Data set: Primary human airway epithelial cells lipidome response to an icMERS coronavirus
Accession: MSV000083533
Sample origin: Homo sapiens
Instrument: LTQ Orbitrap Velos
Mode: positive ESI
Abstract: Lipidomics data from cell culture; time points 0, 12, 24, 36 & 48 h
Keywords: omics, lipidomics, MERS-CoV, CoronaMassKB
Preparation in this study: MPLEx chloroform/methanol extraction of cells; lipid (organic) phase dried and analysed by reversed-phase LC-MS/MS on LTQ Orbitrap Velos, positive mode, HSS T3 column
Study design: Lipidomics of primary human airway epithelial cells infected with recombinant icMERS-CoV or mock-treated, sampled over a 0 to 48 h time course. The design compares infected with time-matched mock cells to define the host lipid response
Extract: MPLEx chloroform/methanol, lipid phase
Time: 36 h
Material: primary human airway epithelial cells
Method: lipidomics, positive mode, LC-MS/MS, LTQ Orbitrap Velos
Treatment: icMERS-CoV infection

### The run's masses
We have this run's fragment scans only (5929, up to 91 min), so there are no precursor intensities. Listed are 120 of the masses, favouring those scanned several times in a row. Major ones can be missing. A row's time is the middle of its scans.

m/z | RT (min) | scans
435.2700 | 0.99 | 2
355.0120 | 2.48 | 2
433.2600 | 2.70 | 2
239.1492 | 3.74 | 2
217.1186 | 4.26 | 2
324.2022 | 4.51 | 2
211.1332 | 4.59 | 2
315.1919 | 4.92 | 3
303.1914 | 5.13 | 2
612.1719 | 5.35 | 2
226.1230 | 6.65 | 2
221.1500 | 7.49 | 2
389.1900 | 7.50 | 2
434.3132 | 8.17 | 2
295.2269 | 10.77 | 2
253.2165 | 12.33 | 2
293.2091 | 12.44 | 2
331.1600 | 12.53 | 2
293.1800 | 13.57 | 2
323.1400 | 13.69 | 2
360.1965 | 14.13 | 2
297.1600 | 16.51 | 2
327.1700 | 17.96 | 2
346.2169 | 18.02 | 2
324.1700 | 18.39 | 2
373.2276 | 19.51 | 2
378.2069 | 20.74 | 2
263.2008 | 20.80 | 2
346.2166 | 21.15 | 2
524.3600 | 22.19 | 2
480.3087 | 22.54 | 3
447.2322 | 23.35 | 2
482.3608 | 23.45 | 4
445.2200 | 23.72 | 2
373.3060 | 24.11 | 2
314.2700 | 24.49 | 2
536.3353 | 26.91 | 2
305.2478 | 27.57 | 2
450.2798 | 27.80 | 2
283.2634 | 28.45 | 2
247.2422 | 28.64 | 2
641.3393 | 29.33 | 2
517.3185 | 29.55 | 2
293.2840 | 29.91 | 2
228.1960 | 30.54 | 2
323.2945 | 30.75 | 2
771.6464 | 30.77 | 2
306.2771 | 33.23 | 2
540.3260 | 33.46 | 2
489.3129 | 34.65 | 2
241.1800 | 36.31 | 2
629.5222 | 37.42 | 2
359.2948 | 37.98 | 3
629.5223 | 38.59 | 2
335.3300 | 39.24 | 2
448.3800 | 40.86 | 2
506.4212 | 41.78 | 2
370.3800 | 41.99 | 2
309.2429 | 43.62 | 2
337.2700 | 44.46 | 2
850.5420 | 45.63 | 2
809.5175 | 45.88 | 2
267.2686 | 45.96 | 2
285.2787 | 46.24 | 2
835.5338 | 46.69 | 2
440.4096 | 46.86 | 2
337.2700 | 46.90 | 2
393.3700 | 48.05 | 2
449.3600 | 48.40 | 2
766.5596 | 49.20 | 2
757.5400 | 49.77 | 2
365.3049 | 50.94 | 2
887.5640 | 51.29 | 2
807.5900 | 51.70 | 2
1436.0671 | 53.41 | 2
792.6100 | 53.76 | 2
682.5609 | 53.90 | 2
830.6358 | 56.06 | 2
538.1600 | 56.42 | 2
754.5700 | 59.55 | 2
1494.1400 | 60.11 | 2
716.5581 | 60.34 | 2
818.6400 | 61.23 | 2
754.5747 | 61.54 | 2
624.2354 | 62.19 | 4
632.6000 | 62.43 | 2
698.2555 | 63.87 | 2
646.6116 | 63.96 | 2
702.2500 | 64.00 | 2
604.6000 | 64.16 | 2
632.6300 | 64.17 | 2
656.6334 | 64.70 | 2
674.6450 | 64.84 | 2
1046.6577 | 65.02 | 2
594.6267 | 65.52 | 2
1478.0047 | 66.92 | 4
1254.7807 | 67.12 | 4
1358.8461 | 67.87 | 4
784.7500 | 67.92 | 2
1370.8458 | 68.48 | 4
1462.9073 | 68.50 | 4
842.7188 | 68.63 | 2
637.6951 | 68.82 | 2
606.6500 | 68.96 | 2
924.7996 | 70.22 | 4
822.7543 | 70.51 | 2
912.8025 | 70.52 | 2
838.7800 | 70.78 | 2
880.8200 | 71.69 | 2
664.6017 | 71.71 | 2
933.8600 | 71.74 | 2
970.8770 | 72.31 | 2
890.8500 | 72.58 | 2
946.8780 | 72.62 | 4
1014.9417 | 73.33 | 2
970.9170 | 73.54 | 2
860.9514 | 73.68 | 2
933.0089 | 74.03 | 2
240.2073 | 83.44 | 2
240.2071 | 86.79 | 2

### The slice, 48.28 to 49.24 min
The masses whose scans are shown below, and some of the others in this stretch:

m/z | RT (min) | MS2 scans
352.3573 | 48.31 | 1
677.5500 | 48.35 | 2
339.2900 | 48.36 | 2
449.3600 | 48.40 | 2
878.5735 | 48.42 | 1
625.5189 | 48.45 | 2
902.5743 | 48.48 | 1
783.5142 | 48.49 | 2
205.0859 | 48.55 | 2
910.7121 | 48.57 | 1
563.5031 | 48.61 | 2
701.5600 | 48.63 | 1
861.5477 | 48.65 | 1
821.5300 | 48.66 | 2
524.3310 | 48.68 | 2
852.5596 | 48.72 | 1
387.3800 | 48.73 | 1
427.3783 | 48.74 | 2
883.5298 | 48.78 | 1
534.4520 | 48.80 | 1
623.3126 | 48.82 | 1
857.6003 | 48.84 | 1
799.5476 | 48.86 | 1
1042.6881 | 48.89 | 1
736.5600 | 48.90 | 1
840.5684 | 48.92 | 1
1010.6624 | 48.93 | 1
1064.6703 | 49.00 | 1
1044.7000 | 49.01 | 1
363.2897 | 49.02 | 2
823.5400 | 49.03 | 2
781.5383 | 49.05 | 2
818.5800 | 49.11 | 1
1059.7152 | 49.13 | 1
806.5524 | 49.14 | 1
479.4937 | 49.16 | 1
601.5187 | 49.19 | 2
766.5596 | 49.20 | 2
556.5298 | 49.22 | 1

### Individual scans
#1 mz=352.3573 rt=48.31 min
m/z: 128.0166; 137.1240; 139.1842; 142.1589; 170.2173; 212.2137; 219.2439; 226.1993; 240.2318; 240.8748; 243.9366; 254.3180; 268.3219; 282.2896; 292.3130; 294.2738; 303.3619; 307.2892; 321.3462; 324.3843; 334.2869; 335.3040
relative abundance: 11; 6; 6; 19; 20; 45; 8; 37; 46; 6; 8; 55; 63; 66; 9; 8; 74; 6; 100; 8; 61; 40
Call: Low-mass fragments fit 142.1589 C9H20N+. Formula: undetermined. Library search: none.

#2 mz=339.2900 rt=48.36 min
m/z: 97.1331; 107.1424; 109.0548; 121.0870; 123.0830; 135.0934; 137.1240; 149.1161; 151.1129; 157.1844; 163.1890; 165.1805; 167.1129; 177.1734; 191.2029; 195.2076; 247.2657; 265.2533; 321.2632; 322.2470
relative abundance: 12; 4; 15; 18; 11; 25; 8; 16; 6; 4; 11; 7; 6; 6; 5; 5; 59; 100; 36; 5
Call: Best ion formula, uncertain: C21H39O3+.

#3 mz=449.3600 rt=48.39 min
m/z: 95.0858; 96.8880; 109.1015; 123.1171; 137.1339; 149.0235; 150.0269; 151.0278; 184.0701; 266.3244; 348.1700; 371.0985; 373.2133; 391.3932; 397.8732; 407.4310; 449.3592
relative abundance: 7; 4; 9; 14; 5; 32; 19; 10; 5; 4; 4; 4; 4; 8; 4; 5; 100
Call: The ion is C26H50NaO4+. Another ion of the same compound would help confirm this.

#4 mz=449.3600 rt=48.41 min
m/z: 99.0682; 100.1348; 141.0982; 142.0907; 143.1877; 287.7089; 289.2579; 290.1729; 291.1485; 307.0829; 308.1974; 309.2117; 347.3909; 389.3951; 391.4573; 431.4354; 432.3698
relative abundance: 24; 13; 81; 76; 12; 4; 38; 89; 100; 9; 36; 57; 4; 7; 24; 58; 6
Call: The ion is C26H50NaO4+. Another ion of the same compound would help confirm this. Much of the strong signal is not assigned to this ion.

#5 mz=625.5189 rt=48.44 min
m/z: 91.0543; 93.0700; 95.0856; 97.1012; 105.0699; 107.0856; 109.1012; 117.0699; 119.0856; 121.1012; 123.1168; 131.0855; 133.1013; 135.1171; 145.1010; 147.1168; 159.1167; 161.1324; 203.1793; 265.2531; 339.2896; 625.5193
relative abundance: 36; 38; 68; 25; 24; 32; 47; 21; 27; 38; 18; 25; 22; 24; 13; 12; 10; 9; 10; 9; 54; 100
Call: C41H69O4+; most likely C41H70O5 as [M+H-H2O]+. No structure assigned. Likely class: Glycerolipids.
Peak assignments: 91.0543 C7H7+; 93.0700 C7H9+; 95.0856 C7H11+; 97.1012 C7H13+; 105.0699 C8H9+; 107.0856 C8H11+; 109.1012 C8H13+; 117.0699 C9H9+; 119.0856 C9H11+; 121.1012 C9H13+; 123.1168 C9H15+; 131.0855 C10H11+; 133.1013 C10H13+; 135.1171 C10H15+; 145.1010 C11H13+; 147.1168 C11H15+; 159.1167 C12H15+; 161.1324 C12H17+; 203.1793 C15H23+; 265.2531 C18H33O+; 339.2896 C21H39O3+; 625.5193 C41H69O4+ precursor

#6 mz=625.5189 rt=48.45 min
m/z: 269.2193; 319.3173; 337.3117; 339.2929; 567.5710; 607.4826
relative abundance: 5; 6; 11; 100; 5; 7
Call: The ion is C41H69O4+. A better scan would help confirm this. Much of the strong signal is not assigned to this ion.

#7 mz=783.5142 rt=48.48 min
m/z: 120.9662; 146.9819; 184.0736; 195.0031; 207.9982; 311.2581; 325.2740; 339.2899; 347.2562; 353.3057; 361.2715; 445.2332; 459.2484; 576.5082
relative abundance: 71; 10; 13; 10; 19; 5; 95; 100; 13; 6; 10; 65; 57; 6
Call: C41H77NaO10P+; most likely C41H77O10P as [M+Na]+. No structure assigned. Likely class: Glycerophospholipids.
Peak assignments: 146.9819 C2H5NaO4P+; 195.0031 C3H9NaO6P+; 311.2581 C19H35O3+; 325.2740 C20H37O3+; 339.2899 C21H39O3+; 347.2562 C20H36NaO3+; 353.3057 C22H41O3+; 361.2715 C21H38NaO3+

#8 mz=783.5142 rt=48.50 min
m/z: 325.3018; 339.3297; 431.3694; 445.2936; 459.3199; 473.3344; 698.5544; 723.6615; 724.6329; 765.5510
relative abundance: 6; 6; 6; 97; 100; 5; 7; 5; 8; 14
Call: Best ion formula, uncertain: C41H77NaO10P+.
Peak assignments: 459.3199 C23H49NaO5P+; 473.3344 C24H51NaO5P+

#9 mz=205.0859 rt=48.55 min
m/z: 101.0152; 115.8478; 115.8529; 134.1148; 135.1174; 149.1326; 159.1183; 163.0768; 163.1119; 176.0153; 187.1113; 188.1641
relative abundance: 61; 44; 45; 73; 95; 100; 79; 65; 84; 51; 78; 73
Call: Best ion formula, uncertain: C12H13O3+. A better scan would help confirm this.

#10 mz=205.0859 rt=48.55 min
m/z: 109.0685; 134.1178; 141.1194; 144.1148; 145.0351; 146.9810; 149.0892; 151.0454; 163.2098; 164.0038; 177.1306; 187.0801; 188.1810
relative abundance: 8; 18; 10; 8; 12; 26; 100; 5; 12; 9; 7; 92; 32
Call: Best ion formula, uncertain: C12H13O3+. A better scan would help confirm this. Much of the strong signal is not assigned to this ion.

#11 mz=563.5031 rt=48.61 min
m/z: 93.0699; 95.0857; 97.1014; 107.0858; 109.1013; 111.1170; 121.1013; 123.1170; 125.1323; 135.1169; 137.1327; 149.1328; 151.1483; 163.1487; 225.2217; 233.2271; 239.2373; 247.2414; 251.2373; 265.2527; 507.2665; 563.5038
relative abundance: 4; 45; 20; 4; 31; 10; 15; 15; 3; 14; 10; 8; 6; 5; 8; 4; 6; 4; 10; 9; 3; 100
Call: Best ion formula, uncertain: C36H67O4+.
Peak assignments: 93.0699 C7H9+; 95.0857 C7H11+; 97.1014 C7H13+; 107.0858 C8H11+; 109.1013 C8H13+; 111.1170 C8H15+; 121.1013 C9H13+; 123.1170 C9H15+; 125.1323 C9H17+; 135.1169 C10H15+; 137.1327 C10H17+; 149.1328 C11H17+; 151.1483 C11H19+; 163.1487 C12H19+; 225.2217 C15H29O+; 233.2271 C17H29+; 239.2373 C16H31O+; 247.2414 C18H31+; 251.2373 C17H31O+; 265.2527 C18H33O+; 563.5038 C36H67O4+ precursor

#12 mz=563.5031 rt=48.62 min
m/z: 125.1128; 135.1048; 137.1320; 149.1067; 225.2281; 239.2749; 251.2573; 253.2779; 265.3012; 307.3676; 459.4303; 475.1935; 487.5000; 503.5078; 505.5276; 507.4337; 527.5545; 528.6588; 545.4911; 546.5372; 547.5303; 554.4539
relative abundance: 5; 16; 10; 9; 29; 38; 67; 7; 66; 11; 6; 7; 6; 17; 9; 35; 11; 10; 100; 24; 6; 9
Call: Best ion formula, uncertain: C36H67O4+.

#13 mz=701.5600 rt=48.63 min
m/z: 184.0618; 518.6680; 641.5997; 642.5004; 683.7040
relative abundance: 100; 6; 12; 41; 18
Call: Formula candidates: C39H78N2O6P+ 0.12. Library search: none.

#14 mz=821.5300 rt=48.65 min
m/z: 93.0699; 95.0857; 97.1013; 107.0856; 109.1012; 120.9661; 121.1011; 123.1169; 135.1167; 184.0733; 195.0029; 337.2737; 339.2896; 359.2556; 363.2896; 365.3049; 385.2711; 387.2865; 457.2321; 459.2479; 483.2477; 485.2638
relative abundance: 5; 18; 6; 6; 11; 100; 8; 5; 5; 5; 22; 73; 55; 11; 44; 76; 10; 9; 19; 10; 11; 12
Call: Best ion formula, uncertain: C44H79NaO10P+. Another ion of the same compound would help confirm this.
Peak assignments: 93.0699 C7H9+; 95.0857 C7H11+; 97.1013 C7H13+; 107.0856 C8H11+; 109.1012 C8H13+; 121.1011 C9H13+; 123.1169 C9H15+; 135.1167 C10H15+; 195.0029 C3H9NaO6P+; 337.2737 C21H37O3+; 339.2896 C21H39O3+; 359.2556 C21H36NaO3+; 363.2896 C23H39O3+; 387.2865 C23H40NaO3+; 457.2321 C21H39NaO7P+; 459.2479 C21H41NaO7P+; 483.2477 C23H41NaO7P+

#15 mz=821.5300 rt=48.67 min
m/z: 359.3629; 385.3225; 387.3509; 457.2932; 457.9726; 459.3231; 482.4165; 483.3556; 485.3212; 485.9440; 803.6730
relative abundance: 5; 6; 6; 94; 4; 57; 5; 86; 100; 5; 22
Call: Best ion formula, uncertain: C44H79NaO10P+. Another ion of the same compound would help confirm this.
Peak assignments: 485.3212 C28H46NaO5+

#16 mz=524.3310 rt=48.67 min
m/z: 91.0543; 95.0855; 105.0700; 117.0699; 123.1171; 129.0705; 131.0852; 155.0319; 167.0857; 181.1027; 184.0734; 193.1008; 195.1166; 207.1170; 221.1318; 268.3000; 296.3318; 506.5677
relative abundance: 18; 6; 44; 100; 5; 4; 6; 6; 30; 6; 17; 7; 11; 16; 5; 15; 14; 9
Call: Best ion formula, uncertain: C39H42N+.
Peak assignments: 91.0543 C7H7+; 95.0855 C7H11+; 105.0700 C8H9+; 117.0699 C9H9+; 123.1171 C9H15+; 129.0705 C10H9+; 131.0852 C10H11+; 167.0857 C13H11+; 193.1008 C15H13+; 195.1166 C15H15+; 207.1170 C16H15+; 221.1318 C17H17+

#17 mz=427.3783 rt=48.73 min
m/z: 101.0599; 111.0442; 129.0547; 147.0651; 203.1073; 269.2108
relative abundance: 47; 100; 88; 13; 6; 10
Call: C26H51O4+; most likely C26H50O4 as [M+H]+. No structure assigned. Likely class: Fatty Acyls.
Peak assignments: 101.0599 C5H9O2+; 111.0442 C6H7O2+; 129.0547 C6H9O3+; 147.0651 C6H11O4+; 269.2108 C16H29O3+
Possible structures for C26H50O4 [M+H]+ (probability): bis(8-methylnonyl) hexanedioate, CC(C)CCCCCCCOC(=O)CCCCC(=O)OCCCCCCCC(C)C (0.21); didecyl hexanedioate, CCCCCCCCCCOC(=O)CCCCC(=O)OCCCCCCCCCC (0.08); bis(5-methyl-2-propan-2-ylhexyl) hexanedioate, CC(C)CCC(COC(=O)CCCCC(=O)OCC(CCC(C)C)C(C)C)C(C)C (0.03); other (0.68)

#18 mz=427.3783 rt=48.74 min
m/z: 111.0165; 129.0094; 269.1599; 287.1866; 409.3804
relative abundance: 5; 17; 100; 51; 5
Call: The ion is C26H51O4+. A better scan would help confirm this. Much of the strong signal is not assigned to this ion.

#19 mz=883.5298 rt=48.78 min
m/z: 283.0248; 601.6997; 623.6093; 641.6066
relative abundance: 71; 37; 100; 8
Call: Probably PI 36:3, C45H81O13P, as [M+Na]+.

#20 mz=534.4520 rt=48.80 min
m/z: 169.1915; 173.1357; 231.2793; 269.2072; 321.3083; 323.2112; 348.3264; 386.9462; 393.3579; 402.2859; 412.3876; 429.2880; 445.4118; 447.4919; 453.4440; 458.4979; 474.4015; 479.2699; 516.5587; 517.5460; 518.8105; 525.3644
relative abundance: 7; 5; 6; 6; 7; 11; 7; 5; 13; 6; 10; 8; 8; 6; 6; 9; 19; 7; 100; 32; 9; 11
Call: Best ion formula, uncertain: C33H60NO4+.

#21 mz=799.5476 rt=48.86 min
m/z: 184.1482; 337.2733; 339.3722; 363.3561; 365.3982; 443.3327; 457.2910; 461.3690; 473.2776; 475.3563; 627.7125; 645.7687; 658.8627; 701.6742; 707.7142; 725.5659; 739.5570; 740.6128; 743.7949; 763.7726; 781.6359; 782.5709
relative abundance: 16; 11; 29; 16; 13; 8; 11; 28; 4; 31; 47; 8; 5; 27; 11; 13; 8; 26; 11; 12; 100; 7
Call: Best ion formula, uncertain: C44H80O10P+. Much of the strong signal is not assigned to this ion.

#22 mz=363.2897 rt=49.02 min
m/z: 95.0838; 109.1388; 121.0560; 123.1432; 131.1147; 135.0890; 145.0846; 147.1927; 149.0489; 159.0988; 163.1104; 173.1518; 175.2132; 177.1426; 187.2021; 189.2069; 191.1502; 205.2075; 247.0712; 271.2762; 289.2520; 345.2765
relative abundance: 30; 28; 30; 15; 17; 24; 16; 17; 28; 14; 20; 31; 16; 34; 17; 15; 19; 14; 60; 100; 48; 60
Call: The ion is C23H39O3+. A better scan would help confirm this. Much of the strong signal is not assigned to this ion.

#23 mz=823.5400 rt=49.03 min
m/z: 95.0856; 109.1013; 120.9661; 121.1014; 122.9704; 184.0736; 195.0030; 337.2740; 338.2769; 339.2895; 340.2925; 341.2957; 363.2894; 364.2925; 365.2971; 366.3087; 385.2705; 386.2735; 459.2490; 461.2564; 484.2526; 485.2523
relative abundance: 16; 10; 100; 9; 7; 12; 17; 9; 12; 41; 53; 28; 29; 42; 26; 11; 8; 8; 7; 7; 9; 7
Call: Low-mass fragments fit 121.1014 C9H13+, 109.1013 C8H13+, 95.0856 C7H11+. Formula: undetermined. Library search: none.

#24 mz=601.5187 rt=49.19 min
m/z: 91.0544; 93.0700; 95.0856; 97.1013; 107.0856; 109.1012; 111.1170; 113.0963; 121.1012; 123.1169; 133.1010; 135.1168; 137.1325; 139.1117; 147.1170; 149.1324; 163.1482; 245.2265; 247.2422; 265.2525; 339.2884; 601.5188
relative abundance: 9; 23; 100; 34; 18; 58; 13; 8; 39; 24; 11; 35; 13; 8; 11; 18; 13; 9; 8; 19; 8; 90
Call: C39H69O4+; most likely C39H70O5 as [M+H-H2O]+. No structure assigned.
Peak assignments: 91.0544 C7H7+; 93.0700 C7H9+; 95.0856 C7H11+; 97.1013 C7H13+; 107.0856 C8H11+; 109.1012 C8H13+; 111.1170 C8H15+; 113.0963 C7H13O+; 121.1012 C9H13+; 123.1169 C9H15+; 133.1010 C10H13+; 135.1168 C10H15+; 137.1325 C10H17+; 139.1117 C9H15O+; 147.1170 C11H15+; 149.1324 C11H17+; 163.1482 C12H19+; 245.2265 C18H29+; 247.2422 C18H31+; 265.2525 C18H33O+; 339.2884 C21H39O3+; 601.5188 C39H69O4+ precursor

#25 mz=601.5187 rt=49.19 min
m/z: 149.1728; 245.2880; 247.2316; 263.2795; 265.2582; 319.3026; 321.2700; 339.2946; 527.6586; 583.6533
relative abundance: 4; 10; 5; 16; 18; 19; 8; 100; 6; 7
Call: Best ion formula, uncertain: C39H69O4+. Much of the strong signal is not assigned to this ion.

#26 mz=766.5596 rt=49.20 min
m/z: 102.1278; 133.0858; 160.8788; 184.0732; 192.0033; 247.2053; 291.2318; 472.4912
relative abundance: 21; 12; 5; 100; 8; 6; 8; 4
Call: Best ion formula, uncertain: C40H81NO10P+. A better scan would help confirm this.
Peak assignments: 184.0732 C5H15NO4P+; 247.2053 C17H27O+; 291.2318 C19H31O2+

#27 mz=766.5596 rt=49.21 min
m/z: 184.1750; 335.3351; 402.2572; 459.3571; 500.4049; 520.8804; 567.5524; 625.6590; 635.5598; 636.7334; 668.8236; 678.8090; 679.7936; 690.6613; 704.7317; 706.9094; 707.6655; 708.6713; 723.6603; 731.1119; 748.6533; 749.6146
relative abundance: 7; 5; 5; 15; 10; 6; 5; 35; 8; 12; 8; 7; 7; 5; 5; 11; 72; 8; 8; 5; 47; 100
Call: Best ion formula, uncertain: C40H81NO10P+. Much of the strong signal is not assigned to this ion.

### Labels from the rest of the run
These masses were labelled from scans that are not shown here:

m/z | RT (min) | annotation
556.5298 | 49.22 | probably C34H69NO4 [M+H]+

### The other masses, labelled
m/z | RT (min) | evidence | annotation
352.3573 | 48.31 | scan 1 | not assigned
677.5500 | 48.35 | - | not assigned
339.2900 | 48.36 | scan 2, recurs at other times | tentatively C21H39O3+ (perhaps background, or a peak's tail)
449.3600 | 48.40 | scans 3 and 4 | probably C26H50NaO4+
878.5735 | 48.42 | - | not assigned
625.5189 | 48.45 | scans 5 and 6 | probably C41H70O5 [M+H-H2O]+
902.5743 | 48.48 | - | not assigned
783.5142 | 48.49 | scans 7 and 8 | probably C41H77O10P [M+Na]+
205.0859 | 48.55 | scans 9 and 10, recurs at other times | tentatively C12H13O3+ (perhaps background, or a peak's tail)
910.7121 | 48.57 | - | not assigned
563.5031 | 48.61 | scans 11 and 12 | tentatively C36H67O4+
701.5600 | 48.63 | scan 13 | not assigned
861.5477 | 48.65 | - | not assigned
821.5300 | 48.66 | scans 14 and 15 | tentatively C44H79NaO10P+
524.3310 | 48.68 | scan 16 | tentatively C39H42N+
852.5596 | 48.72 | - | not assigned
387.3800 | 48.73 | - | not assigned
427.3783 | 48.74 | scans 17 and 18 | probably C26H50O4 [M+H]+
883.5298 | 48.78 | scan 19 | likely PI 36:3, C45H81O13P [M+Na]+
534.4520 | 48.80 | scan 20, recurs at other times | tentatively C33H60NO4+ (perhaps background, or a peak's tail)
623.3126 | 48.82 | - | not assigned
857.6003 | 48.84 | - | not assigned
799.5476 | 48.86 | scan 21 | tentatively C44H80O10P+ (the spectrum may be mixed)
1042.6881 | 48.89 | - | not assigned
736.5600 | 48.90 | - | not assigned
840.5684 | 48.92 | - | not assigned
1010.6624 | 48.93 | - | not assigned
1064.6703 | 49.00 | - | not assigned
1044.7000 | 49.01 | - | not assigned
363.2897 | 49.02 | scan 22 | probably C23H39O3+ (the spectrum may be mixed)
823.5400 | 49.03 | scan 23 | not assigned
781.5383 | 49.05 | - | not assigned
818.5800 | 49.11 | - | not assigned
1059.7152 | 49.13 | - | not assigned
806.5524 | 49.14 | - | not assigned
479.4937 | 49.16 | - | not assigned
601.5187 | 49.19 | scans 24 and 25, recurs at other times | probably C39H70O5 [M+H-H2O]+ (perhaps background, or a peak's tail)
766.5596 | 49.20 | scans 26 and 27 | tentatively C40H81NO10P+